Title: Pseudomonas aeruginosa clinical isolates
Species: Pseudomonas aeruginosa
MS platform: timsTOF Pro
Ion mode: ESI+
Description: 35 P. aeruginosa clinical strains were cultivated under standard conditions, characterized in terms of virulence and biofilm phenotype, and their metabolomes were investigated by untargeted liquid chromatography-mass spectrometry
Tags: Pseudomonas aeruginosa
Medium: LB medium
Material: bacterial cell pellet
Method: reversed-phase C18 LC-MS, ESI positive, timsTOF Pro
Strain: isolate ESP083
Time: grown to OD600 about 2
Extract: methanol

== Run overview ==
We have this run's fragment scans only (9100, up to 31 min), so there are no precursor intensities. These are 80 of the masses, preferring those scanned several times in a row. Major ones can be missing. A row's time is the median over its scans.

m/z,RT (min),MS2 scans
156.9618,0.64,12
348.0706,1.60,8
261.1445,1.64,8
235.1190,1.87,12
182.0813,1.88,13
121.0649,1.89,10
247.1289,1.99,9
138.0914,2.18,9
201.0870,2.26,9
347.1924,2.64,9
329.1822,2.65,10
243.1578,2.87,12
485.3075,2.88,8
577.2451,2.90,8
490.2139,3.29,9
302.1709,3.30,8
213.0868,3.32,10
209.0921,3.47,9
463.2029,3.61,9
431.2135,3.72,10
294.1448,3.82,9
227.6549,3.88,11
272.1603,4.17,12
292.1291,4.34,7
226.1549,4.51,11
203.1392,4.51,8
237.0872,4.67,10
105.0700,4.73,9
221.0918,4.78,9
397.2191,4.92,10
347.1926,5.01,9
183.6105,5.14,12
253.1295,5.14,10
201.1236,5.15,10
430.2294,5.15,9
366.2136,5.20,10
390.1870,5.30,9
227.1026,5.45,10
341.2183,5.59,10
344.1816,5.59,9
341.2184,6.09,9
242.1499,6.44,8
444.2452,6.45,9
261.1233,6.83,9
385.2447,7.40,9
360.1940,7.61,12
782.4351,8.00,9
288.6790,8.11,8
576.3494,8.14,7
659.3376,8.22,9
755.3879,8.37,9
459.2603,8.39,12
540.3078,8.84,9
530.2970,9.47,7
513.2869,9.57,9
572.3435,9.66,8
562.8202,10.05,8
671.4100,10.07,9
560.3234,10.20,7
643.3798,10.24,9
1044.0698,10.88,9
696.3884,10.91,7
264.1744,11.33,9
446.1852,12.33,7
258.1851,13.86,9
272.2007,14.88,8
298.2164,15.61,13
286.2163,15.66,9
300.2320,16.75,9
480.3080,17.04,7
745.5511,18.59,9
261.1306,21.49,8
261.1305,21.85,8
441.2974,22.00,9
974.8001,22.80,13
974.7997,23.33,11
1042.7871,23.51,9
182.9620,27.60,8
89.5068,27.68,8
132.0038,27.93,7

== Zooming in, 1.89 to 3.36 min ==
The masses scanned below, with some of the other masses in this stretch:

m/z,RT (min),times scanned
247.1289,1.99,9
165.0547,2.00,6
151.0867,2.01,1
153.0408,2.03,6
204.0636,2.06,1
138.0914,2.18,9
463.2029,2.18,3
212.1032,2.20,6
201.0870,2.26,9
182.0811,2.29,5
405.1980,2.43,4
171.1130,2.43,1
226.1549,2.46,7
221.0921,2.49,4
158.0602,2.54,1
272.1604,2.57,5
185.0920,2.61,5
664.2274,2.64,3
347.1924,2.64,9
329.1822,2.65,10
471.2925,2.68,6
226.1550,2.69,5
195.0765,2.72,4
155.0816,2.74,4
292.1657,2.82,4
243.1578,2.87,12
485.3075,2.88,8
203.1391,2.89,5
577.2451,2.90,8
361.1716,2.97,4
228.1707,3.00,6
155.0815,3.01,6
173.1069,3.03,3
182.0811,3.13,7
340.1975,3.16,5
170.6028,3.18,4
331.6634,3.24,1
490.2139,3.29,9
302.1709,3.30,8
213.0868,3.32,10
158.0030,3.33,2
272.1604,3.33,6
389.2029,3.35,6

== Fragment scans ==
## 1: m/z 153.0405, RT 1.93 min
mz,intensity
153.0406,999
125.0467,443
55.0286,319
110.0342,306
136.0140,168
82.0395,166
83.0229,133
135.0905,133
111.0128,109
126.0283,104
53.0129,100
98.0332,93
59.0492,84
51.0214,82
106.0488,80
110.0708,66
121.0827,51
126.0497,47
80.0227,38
Likely formula C5H4N4O2 ([M+H]+, ion C5H5N4O2+).
Assigned peaks: 153.0406 precursor; 125.0467 C4H5N4O+ loss of CO; 110.0342 C4H4N3O+ loss of HNCO; 82.0395 C3H4N3+ loss of C2HNO2; 55.0286 C2H3N2+ loss of C3H2N2O2; 53.0129 C2HN2+ loss of C3H4N2O2
Chance of each structure for C5H4N4O2 [M+H]+: 7,9-dihydro-3H-purine-2,8-dione, O=c1ncc2[nH]c(=O)[nH]c2[nH]1 0.13; 3-hydroxy-7H-purin-6-one, O=c1ncn(O)c2nc[nH]c12 0.04; none of these 0.83

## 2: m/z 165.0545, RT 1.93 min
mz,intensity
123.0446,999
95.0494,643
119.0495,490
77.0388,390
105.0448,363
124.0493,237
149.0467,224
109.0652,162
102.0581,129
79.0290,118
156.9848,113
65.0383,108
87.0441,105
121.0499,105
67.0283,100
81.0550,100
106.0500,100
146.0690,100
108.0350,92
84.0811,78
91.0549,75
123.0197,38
Composition C9H9O3+; not identified further.
Assigned peaks: 123.0446 C7H7O2+ loss of C2H2O; 119.0495 C8H7O+ loss of CH2O2; 109.0652 C7H9O+ loss of C2O2; 95.0494 C6H7O+ loss of C3H2O2; 91.0549 C7H7+ loss of C2H2O3; 77.0388 C6H5+ loss of C3H4O3; 65.0383 C5H5+ loss of C4H4O3

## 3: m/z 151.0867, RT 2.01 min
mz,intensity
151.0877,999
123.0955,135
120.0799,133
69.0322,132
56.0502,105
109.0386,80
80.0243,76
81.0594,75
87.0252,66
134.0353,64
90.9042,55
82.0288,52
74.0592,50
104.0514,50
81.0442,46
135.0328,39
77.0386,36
Composition C8H11N2O+; not identified further. A better scan would help confirm this.

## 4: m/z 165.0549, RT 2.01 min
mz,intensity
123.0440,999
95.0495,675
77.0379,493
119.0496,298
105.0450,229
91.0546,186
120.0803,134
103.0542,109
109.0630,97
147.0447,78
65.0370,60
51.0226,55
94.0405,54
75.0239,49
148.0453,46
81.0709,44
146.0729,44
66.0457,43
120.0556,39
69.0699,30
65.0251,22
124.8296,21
Losses from the precursor: C2H2O to 123.0440, CH2O2 to 119.0496, C2H2O3 to 91.0546. By mass alone: 123.0440 C7H7O2+, 105.0450 C6H5N2+, 103.0542 C8H7+, 95.0495 C6H7O+, 91.0546 C7H7+, 51.0226 C4H3+. No formula scored well. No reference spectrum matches.

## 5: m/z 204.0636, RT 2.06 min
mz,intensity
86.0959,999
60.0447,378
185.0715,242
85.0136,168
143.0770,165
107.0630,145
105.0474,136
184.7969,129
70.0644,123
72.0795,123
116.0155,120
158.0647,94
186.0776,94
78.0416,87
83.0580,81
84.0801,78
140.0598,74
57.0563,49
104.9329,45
By mass alone: 60.0447 C2H6NO+. No formula scored well. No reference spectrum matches.

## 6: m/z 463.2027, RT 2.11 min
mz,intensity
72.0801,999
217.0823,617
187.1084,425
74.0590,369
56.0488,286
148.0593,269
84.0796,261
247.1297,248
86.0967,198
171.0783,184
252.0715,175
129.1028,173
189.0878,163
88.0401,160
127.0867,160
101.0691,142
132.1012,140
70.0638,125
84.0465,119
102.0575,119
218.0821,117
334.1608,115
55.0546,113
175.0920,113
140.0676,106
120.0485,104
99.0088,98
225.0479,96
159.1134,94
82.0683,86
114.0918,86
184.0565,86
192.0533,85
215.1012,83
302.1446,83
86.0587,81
Likely formula C18H30N4O10 ([M+H]+, ion C18H31N4O10+). A better scan would help confirm this.
Assigned peaks: 334.1608 C13H24N3O7+ loss of C5H7NO3; 302.1446 C10H24NO9+ loss of C8H7N3O; 252.0715 C8H14NO8+; 247.1297 C10H19N2O5+; 218.0821 C12H12NO3+; 217.0823 C8H13N2O5+; 189.0878 C7H13N2O4+; 187.1084 C8H15N2O3+; 184.0565 C3H10N3O6+; 171.0783 C10H9N3+•; 159.1134 C7H15N2O2+; 132.1012 C6H14NO2+; 129.1028 C6H13N2O+; 127.0867 C6H11N2O+; 114.0918 C6H12NO+; 88.0401 C3H6NO2+; 86.0967 C5H12N+; 72.0801 C4H10N+; 56.0488 C3H6N+; 55.0546 C4H7+

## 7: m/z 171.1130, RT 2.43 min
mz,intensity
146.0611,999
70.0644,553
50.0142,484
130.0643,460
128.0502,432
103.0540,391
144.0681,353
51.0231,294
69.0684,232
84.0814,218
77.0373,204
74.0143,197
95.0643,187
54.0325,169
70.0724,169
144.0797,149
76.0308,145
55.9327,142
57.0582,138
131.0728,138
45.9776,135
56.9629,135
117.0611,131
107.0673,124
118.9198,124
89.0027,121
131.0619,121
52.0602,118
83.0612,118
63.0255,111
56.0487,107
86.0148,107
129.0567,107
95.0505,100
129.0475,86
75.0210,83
Tentative composition C8H15N2O2+. Some main peaks are unassigned, so the spectrum may be mixed.

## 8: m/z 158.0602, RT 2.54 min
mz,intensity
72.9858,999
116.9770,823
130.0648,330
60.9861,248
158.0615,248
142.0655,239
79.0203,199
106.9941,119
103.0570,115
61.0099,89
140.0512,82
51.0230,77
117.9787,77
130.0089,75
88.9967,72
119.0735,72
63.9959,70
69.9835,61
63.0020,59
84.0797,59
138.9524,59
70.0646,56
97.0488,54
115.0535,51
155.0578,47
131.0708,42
Tentative composition C10H8NO+. This ion alone may not settle the call. Some main peaks are unassigned, so the spectrum may be mixed.

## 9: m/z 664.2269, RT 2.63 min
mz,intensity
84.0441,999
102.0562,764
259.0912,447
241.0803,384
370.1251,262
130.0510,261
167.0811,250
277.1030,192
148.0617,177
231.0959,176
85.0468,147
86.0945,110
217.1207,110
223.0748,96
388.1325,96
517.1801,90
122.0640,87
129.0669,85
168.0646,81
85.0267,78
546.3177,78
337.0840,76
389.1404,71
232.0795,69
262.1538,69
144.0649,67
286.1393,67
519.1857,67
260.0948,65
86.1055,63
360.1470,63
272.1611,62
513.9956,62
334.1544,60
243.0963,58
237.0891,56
Likely formula C25H37N5O16 ([M+H]+, ion C25H38N5O16+).
Assigned peaks: 389.1404 C12H25N2O12+; 370.1251 C15H20N3O8+; 337.0840 C6H17N4O12+; 334.1544 C20H20N3O2+; 286.1393 C12H20N3O5+; 277.1030 C10H17N2O7+; 272.1611 C12H22N3O4+; 259.0912 C8H13N5O5+•; 241.0803 C8H11N5O4+•; 231.0959 C7H13N5O4+•; 223.0748 C15H11O2+; 217.1207 C12H15N3O+•; 167.0811 C8H11N2O2+; 148.0617 C6H6N5+; 144.0649 C6H10NO3+; 84.0441 C4H6NO+
Chance of each structure for C25H37N5O16 [M+H]+: NC(CCC(=O)O)C(=O)NC(CCC(=O)O)C(=O)NC(CCC(=O)O)C(=O)NC(CCC(=O)O)C(=O)NC(CCC(=O)O)C(=O)O (in silico) 0.12; none of these 0.88

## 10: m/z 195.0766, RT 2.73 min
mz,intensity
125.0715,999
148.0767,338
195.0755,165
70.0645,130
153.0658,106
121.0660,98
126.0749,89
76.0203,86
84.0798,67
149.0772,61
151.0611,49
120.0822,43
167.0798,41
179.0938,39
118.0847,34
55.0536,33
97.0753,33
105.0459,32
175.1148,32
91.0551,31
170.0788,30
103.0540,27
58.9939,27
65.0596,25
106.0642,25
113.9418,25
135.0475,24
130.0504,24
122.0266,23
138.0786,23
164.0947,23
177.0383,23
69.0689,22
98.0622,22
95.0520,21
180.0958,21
Likely formula C9H10N2O3 ([M+H]+, ion C9H11N2O3+). A better scan would help confirm this.
Assigned peaks: 195.0755 precursor; 153.0658 C7H9N2O2+ loss of C2H2O; 125.0715 C6H9N2O+ loss of C3H2O2; 70.0645 C4H8N+ loss of C5H3NO3

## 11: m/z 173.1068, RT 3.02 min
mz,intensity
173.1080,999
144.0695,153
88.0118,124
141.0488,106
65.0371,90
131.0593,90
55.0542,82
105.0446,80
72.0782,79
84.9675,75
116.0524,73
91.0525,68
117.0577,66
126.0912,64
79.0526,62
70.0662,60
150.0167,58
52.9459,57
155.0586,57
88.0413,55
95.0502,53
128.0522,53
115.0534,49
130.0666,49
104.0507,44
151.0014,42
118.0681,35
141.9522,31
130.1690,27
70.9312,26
Tentative composition C11H13N2+. A better scan would help confirm this.

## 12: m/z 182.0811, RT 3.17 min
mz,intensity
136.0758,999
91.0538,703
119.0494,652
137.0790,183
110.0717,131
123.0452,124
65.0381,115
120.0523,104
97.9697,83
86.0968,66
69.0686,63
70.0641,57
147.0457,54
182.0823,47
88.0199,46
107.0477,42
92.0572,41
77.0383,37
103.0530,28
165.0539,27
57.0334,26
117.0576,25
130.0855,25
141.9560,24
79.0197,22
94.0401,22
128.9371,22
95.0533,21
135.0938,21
Likely Tyrosine, NC(Cc1ccc(O)cc1)C(=O)O or a close isomer (C9H11NO3, [M+H]+). Likely class: Carboxylic acids and derivatives.
Assigned peaks: 182.0823 precursor; 136.0758 C8H10NO+ loss of CH2O2; 119.0494 C8H7O+ loss of CH5NO2; 91.0538 C7H7+ loss of C2H5NO3; 65.0381 C5H5+ loss of C4H7NO3
Chance of each structure for C9H11NO3 [M+H]+: Tyrosine, NC(Cc1ccc(O)cc1)C(=O)O 0.44; none of these 0.56

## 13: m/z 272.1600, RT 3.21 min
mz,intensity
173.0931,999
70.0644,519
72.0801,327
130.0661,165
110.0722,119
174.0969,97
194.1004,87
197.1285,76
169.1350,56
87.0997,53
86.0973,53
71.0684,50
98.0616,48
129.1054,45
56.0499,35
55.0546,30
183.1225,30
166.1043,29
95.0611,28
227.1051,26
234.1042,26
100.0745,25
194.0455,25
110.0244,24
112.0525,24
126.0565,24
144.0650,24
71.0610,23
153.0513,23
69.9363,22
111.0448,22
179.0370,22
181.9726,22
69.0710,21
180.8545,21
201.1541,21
Likely formula C12H21N3O4 ([M+H]+, ion C12H22N3O4+). A better scan would help confirm this.
Assigned peaks: 197.1285 C10H17N2O2+ loss of C2H5NO2; 130.0661 C9H8N+; 110.0722 C5H8N3+ loss of C7H14O4; 86.0973 C5H12N+ loss of C7H10N2O4; 72.0801 C4H10N+; 70.0644 C4H8N+
Chance of each structure for C12H21N3O4 [M+H]+: Val-Pro-Gly, CC(C)C(N)C(=O)N1CCCC1C(=O)NCC(=O)O 0.25; Vazabitide A, CC(C)C(N)C(=O)NC(C(=O)O)C1CC(O)C2CN21 0.12; CCCC(N)C(=O)N1CCCC1C(=O)NCC(=O)O (in silico) 0.03; none of these 0.60

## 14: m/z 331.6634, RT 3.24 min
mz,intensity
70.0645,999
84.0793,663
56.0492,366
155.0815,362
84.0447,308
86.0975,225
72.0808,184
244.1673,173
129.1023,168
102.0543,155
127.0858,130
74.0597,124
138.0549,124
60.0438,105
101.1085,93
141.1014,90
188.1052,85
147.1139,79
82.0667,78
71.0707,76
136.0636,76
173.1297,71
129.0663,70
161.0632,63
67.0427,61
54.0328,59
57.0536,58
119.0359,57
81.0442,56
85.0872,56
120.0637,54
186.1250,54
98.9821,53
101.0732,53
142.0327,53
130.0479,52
By mass alone: 129.1023 C6H13N2O+, 129.0663 C5H9N2O2+, 84.0447 C4H6NO+, 81.0442 C4H5N2+, 74.0597 C3H8NO+, 72.0808 C4H10N+, 70.0645 C4H8N+, 60.0438 C2H6NO+, 56.0492 C3H6N+. No formula scored well. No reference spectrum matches.

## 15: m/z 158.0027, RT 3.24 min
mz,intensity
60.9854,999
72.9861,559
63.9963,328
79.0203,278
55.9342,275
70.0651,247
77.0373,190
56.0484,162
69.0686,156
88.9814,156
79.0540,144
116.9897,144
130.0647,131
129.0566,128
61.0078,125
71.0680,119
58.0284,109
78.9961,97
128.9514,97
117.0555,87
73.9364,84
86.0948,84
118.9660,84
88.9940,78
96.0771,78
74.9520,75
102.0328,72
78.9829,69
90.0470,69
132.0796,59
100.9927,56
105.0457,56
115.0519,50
Likely inorganic or metal-containing ion. A better scan would help confirm this.

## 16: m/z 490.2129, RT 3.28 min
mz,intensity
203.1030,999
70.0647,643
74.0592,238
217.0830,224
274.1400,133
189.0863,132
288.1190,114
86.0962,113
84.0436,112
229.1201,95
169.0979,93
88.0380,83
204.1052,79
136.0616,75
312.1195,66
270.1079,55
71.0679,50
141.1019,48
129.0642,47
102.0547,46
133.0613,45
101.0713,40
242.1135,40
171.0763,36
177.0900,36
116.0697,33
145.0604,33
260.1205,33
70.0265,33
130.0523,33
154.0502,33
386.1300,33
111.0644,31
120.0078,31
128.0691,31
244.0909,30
[M+H]+ of C19H31N5O10; a weak lead is CC(N)C(=O)N1CCCC1C(=O)NC(CCC(=O)O)C(=O)NC(CO)C(=O)NC(CO)C(=O)O or something close to it.
Assigned peaks: 312.1195 C13H18N3O6+ loss of C6H14N2O4; 288.1190 C11H18N3O6+; 274.1400 C11H20N3O5+; 270.1079 C11H16N3O5+; 242.1135 C10H16N3O4+; 203.1030 C8H15N2O4+; 189.0863 C7H13N2O4+; 169.0979 C8H13N2O2+; 141.1019 C7H13N2O+; 136.0616 C5H6N5+; 133.0613 C4H9N2O3+; 102.0547 C4H8NO2+; 101.0713 C4H9N2O+; 86.0962 C5H12N+; 84.0436 C4H6NO+; 74.0592 C3H8NO+; 70.0647 C4H8N+

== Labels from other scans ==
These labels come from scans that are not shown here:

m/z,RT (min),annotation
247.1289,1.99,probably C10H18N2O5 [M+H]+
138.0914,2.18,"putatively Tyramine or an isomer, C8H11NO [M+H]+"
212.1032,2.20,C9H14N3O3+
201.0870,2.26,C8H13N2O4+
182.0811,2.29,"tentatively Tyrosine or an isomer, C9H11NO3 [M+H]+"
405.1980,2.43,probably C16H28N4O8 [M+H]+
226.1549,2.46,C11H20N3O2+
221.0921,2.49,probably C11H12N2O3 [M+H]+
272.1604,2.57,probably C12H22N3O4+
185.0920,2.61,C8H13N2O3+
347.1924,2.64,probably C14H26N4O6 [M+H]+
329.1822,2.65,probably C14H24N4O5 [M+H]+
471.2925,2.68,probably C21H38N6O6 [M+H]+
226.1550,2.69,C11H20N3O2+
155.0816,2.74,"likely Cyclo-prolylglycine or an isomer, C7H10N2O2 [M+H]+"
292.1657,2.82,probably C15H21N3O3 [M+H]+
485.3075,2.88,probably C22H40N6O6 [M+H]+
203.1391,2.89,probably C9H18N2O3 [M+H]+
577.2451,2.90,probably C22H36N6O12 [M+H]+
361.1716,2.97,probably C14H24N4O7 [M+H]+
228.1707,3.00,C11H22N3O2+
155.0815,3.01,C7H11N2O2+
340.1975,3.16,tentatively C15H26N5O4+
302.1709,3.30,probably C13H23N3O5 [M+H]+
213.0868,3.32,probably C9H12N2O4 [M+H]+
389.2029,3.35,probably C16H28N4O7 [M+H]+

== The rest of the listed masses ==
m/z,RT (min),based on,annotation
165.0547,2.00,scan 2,C9H9O3+
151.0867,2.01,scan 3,probably C8H11N2O+
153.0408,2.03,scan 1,probably C5H4N4O2 [M+H]+
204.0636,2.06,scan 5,unassigned
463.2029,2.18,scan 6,probably C18H30N4O10 [M+H]+
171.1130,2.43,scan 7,tentatively C8H15N2O2+ (the spectrum may be mixed)
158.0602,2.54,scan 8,tentatively C10H8NO+ (the spectrum may be mixed)
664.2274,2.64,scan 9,probably C25H37N5O16 [M+H]+
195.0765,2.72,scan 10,probably C9H10N2O3 [M+H]+
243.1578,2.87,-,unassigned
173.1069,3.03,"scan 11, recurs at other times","tentatively C11H13N2+ (perhaps background, or a peak's tail)"
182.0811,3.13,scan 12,"likely Tyrosine or an isomer, C9H11NO3 [M+H]+"
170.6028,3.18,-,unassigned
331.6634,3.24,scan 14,unassigned
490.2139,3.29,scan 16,"tentatively CC(N)C(=O)N1CCCC1C(=O)NC(CCC(=O)O)C(=O)NC(CO)C(=O)NC(CO)C(=O)O or an isomer, C19H31N5O10 [M+H]+"
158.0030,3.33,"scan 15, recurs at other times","probably an inorganic or metal-containing ion (perhaps background, or a peak's tail)"
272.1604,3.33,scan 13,probably C12H21N3O4 [M+H]+